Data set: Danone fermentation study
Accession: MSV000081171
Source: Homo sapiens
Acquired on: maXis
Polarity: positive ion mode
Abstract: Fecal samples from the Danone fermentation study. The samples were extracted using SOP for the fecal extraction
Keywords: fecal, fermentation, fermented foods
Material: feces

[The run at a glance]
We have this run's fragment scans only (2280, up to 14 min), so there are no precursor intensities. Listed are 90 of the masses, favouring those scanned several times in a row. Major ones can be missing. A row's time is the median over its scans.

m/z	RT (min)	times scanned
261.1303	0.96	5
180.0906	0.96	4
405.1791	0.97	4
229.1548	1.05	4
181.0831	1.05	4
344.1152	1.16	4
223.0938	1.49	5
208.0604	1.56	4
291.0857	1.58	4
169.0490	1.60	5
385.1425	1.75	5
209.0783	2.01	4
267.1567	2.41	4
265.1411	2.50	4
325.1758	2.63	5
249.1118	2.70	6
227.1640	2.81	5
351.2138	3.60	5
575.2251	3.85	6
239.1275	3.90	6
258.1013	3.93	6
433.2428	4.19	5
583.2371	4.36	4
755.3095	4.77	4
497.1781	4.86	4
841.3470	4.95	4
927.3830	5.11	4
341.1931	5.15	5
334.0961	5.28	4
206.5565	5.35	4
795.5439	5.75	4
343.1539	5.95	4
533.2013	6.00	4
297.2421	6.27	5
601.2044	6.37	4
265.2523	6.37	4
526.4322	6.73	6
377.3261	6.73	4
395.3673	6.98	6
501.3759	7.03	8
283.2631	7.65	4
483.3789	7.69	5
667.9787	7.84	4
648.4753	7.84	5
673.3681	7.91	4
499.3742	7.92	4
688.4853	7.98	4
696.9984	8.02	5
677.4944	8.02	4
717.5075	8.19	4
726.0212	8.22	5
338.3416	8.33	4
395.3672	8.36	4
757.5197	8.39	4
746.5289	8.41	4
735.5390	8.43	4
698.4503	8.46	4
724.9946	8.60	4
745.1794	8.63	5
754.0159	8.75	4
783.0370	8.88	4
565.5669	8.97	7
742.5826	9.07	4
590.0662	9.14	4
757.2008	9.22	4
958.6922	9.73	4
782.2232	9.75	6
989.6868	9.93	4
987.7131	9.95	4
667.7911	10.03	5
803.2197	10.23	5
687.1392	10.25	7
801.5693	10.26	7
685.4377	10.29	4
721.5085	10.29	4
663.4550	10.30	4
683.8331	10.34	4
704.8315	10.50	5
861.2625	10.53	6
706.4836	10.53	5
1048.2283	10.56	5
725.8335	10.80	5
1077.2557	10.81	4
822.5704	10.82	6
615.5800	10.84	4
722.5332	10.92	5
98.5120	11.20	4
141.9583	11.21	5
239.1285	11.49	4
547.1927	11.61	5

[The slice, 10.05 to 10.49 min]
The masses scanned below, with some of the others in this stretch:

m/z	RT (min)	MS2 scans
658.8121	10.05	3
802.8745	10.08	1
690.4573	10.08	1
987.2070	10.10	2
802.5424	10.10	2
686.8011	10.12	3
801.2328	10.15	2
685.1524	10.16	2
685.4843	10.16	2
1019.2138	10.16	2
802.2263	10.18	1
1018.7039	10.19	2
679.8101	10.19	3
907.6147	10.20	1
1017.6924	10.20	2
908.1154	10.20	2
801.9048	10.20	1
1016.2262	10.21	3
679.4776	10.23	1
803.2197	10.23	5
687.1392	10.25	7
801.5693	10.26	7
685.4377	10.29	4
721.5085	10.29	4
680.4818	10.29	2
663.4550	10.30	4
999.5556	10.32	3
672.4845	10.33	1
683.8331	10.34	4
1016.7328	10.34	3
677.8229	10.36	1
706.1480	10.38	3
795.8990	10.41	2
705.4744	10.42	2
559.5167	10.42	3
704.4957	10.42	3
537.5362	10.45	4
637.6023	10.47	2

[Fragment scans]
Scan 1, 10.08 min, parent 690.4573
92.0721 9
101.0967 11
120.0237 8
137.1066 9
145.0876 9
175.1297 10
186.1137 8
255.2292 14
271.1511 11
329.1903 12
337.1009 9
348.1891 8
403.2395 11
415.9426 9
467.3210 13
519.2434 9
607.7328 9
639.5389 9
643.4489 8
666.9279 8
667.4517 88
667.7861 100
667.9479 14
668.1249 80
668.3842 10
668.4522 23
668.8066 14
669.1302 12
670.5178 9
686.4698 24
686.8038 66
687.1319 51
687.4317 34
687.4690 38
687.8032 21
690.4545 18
By mass alone: 137.1066 C8H13N2+, 101.0967 C6H13O+.

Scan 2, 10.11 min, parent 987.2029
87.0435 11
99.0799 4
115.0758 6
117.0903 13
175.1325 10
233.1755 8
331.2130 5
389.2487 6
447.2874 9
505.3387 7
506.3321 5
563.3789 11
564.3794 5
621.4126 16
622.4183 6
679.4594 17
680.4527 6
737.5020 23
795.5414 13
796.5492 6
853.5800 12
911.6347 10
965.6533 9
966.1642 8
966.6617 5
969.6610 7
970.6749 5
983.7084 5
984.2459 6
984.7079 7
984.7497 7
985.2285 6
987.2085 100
By mass alone: 115.0758 C6H11O2+, 87.0435 C4H7O2+.

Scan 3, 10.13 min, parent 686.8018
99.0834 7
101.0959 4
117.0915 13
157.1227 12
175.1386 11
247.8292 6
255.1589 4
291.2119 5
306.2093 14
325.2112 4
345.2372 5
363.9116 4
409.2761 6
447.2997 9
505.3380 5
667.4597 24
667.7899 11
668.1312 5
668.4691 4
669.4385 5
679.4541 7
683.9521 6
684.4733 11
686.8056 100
By mass alone: 157.1227 C9H17O2+, 117.0915 C6H13O2+, 101.0959 C6H13O+.

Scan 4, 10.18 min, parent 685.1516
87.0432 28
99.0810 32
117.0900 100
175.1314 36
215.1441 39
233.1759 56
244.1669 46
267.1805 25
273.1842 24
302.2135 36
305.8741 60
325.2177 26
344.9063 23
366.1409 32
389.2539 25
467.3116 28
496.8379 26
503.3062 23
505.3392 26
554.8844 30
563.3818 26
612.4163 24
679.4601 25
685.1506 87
By mass alone: 99.0810 C6H11O+, 87.0432 C4H7O2+.

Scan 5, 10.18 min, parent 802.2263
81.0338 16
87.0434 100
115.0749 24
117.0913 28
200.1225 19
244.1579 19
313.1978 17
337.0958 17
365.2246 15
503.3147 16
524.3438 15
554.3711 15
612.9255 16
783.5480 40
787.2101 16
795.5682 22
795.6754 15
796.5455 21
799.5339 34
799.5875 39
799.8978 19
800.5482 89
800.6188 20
By mass alone: 117.0913 C6H13O2+, 87.0434 C4H7O2+, 81.0338 C5H5O+.

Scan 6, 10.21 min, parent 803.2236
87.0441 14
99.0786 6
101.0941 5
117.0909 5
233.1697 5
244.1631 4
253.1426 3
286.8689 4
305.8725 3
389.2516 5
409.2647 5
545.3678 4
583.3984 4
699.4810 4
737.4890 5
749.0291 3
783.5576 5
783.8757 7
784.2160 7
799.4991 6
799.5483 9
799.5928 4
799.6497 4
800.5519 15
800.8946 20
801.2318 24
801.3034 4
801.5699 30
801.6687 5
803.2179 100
By mass alone: 117.0909 C6H13O2+, 87.0441 C4H7O2+.

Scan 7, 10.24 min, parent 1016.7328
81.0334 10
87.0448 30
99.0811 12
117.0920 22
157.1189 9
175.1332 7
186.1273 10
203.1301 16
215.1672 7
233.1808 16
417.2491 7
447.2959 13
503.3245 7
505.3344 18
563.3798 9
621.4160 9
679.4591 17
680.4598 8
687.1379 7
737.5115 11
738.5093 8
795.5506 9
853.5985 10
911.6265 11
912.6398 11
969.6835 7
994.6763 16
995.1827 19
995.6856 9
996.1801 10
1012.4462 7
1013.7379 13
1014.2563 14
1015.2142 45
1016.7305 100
By mass alone: 99.0811 C6H11O+, 81.0334 C5H5O+.

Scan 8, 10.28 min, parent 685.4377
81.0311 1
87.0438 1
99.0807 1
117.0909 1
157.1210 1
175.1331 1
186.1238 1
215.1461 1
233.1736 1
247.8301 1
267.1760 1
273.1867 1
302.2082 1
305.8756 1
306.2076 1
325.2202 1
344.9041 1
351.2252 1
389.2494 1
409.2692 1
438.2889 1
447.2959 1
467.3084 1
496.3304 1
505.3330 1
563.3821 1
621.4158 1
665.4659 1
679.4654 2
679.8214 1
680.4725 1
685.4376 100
Tentative composition C42H63NaO4P+. This ion alone may not settle the call.

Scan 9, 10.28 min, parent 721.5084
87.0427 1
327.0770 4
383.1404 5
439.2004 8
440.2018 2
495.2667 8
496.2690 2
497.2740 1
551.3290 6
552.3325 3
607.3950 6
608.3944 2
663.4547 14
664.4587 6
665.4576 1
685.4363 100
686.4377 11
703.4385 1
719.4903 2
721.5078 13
Tentative composition C44H70N2O4P+. This ion alone may not settle the call. Some main peaks are unassigned, so the spectrum may be mixed.

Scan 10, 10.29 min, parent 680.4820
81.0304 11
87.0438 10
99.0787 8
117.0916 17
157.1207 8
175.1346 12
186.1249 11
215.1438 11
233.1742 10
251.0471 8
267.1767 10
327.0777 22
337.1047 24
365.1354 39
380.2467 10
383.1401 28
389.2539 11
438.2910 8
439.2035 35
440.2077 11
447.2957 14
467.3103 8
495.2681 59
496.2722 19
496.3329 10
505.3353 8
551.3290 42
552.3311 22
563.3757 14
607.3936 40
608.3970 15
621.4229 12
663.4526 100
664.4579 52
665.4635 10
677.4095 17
Likely Tris(2,4-di-tert-butylphenyl)phosphate, CC(C)(C)c1ccc(OP(=O)(Oc2ccc(C(C)(C)C)cc2C(C)(C)C)Oc2ccc(C(C)(C)C)cc2C(C)(C)C)c(C(C)(C)C)c1 (C42H63O4P, [M+NH4]+). A better scan would help confirm this.
Fragment ions: 175.1346 = C12H17N+•; 380.2467 = C22H37O3P+•; 383.1401 = C22H24O4P+; 439.2035 = C26H32O4P+; 551.3290 = C34H48O4P+; 663.4526 = C42H64O4P+ (loss of NH3); 664.4579 = C42H65O4P+•
Ranked candidates for C42H63O4P [M+NH4]+: Tris(2,4-di-tert-butylphenyl)phosphate, CC(C)(C)c1ccc(OP(=O)(Oc2ccc(C(C)(C)C)cc2C(C)(C)C)Oc2ccc(C(C)(C)C)cc2C(C)(C)C)c(C(C)(C)C)c1 (0.70); none of these (0.30)

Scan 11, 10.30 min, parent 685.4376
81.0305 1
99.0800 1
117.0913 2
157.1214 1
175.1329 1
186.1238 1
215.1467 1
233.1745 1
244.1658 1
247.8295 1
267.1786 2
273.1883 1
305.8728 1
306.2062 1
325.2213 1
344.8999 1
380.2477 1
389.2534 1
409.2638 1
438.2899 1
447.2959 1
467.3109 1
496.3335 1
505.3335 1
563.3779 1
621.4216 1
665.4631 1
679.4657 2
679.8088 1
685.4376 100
Comes out with scan 10, and together they fit one molecule, C42H63O4P, as [M+NH4]+ there and [M+Na]+ here. So this ion is probably C42H63NaO4P+.

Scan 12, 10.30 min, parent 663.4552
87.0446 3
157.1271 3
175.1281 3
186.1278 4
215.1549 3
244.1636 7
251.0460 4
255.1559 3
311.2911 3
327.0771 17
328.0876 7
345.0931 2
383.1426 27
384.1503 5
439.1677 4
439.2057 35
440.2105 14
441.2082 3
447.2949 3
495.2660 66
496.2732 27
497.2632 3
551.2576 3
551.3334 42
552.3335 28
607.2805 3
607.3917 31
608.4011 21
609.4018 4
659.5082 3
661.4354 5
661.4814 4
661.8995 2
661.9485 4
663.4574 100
Elutes with scan 10, and together they fit one molecule, C42H63O4P, as [M+NH4]+ there and [M+H]+ here. [M+H]+ of Tris(2,4-di-tert-butylphenyl)phosphate (C42H63O4P); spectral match. CC(C)(C)c1ccc(OP(=O)(Oc2ccc(C(C)(C)C)cc2C(C)(C)C)Oc2ccc(C(C)(C)C)cc2C(C)(C)C)c(C(C)(C)C)c1 Regioisomers cannot be ruled out by MS2. Compound class: Organic acids and derivatives > Organic phosphoric acids and derivatives.
Fragment ions: 327.0771 = C18H16O4P+; 495.2660 = C30H40O4P+; 496.2732 = C30H41O4P+•; 552.3335 = C34H49O4P+•; 607.3917 = C38H56O4P+ (loss of C4H8); 663.4574 = C42H64O4P+ precursor

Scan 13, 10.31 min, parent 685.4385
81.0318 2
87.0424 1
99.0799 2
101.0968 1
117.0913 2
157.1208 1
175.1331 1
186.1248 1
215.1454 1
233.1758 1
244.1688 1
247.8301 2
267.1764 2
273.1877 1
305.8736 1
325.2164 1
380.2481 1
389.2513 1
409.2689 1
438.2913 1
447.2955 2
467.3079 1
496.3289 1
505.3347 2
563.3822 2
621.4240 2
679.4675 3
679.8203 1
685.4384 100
Comes out with scan 10, and the two masses fit one molecule, C42H63O4P, as [M+NH4]+ there and [M+Na]+ here. The ion is then C42H63NaO4P+.

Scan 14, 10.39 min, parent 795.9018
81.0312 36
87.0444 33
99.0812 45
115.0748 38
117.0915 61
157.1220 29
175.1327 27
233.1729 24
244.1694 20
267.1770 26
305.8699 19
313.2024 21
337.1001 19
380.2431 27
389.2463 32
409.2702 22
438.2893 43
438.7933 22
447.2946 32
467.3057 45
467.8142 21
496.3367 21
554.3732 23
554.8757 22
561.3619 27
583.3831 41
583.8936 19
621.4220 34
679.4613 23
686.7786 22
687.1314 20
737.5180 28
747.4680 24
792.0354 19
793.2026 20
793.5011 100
By mass alone: 157.1220 C9H17O2+, 117.0915 C6H13O2+, 87.0444 C4H7O2+.

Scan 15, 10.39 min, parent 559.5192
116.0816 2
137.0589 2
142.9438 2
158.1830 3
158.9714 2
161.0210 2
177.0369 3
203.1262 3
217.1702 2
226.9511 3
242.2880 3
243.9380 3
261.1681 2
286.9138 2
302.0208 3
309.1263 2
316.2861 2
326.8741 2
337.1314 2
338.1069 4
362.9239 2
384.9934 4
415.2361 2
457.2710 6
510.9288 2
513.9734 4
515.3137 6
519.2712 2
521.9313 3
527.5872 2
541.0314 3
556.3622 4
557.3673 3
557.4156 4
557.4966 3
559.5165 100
The ion is C34H68N2NaO2+. This ion alone may not settle the call.

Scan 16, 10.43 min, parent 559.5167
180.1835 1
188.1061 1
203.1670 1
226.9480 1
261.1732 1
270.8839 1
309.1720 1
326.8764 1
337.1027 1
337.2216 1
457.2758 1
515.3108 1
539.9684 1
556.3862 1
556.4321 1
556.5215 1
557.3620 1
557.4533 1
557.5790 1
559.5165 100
The ion is C34H68N2NaO2+. This ion alone may not settle the call.

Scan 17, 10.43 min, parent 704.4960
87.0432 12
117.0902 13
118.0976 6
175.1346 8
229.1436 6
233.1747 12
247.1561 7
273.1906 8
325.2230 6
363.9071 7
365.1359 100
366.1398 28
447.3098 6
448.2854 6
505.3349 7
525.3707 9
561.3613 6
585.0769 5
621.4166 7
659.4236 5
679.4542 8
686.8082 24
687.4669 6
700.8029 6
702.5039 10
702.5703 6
By mass alone: 118.0976 C4H12N3O+, 87.0432 C4H7O2+.

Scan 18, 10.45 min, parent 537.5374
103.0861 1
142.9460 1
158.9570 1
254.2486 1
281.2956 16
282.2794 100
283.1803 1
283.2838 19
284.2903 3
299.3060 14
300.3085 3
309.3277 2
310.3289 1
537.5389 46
Tentatively N-[2-(hexadecanoylamino)ethyl]hexadecanamide, CCCCCCCCCCCCCCCC(=O)NCCNC(=O)CCCCCCCCCCCCCCC or a related isomer (C34H68N2O2, [M+H]+).
Fragment ions: 281.2956 = C18H37N2+; 282.2794 = C18H36NO+; 299.3060 = C18H39N2O+; 537.5389 = C34H69N2O2+ precursor

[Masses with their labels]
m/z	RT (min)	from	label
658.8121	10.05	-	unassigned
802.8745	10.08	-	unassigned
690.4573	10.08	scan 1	unassigned
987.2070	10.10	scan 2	unassigned
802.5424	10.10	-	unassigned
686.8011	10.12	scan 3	unassigned
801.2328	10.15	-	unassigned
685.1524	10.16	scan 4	unassigned
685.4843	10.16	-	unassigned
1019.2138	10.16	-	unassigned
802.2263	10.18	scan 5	unassigned
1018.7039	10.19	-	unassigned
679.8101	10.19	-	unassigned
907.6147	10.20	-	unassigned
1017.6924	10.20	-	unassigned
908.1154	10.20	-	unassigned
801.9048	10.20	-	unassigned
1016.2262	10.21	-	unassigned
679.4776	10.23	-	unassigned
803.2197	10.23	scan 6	unassigned
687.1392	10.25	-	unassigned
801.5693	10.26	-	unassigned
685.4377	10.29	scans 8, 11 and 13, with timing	probably [M+Na]+ of the molecule that gives 663.4550 (putatively Tris(2,4-di-tert-butylphenyl)phosphate), usually a lab contaminant
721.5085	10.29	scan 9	tentatively C44H70N2O4P+ (the spectrum may be mixed)
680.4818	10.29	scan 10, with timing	probably [M+NH4]+ of the molecule that gives 663.4550 (putatively Tris(2,4-di-tert-butylphenyl)phosphate), usually a lab contaminant
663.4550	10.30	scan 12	putatively Tris(2,4-di-tert-butylphenyl)phosphate, C42H63O4P [M+H]+, usually a lab contaminant
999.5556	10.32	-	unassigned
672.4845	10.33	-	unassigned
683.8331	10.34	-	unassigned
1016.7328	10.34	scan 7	unassigned
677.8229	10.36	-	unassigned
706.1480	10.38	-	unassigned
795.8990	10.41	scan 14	unassigned
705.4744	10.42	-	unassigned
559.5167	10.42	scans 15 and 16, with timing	probably [M+Na]+ of the molecule that gives 537.5362 (tentatively N-[2-(hexadecanoylamino)ethyl]hexadecanamide or an isomer), usually a lab contaminant
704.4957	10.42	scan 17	unassigned
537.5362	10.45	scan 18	tentatively N-[2-(hexadecanoylamino)ethyl]hexadecanamide or an isomer, C34H68N2O2 [M+H]+, usually a lab contaminant
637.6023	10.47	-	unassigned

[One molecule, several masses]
- At 10.30 min, 3 masses probably come from one molecule, putatively Tris(2,4-di-tert-butylphenyl)phosphate (C42H63O4P), usually a lab contaminant: 663.4550 [M+H]+, 685.4377 [M+Na]+ and 680.4818 [M+NH4]+.
- At 10.45 min, 2 masses probably come from one molecule, tentatively N-[2-(hexadecanoylamino)ethyl]hexadecanamide or an isomer (C34H68N2O2), usually a lab contaminant: 537.5362 [M+H]+ and 559.5167 [M+Na]+.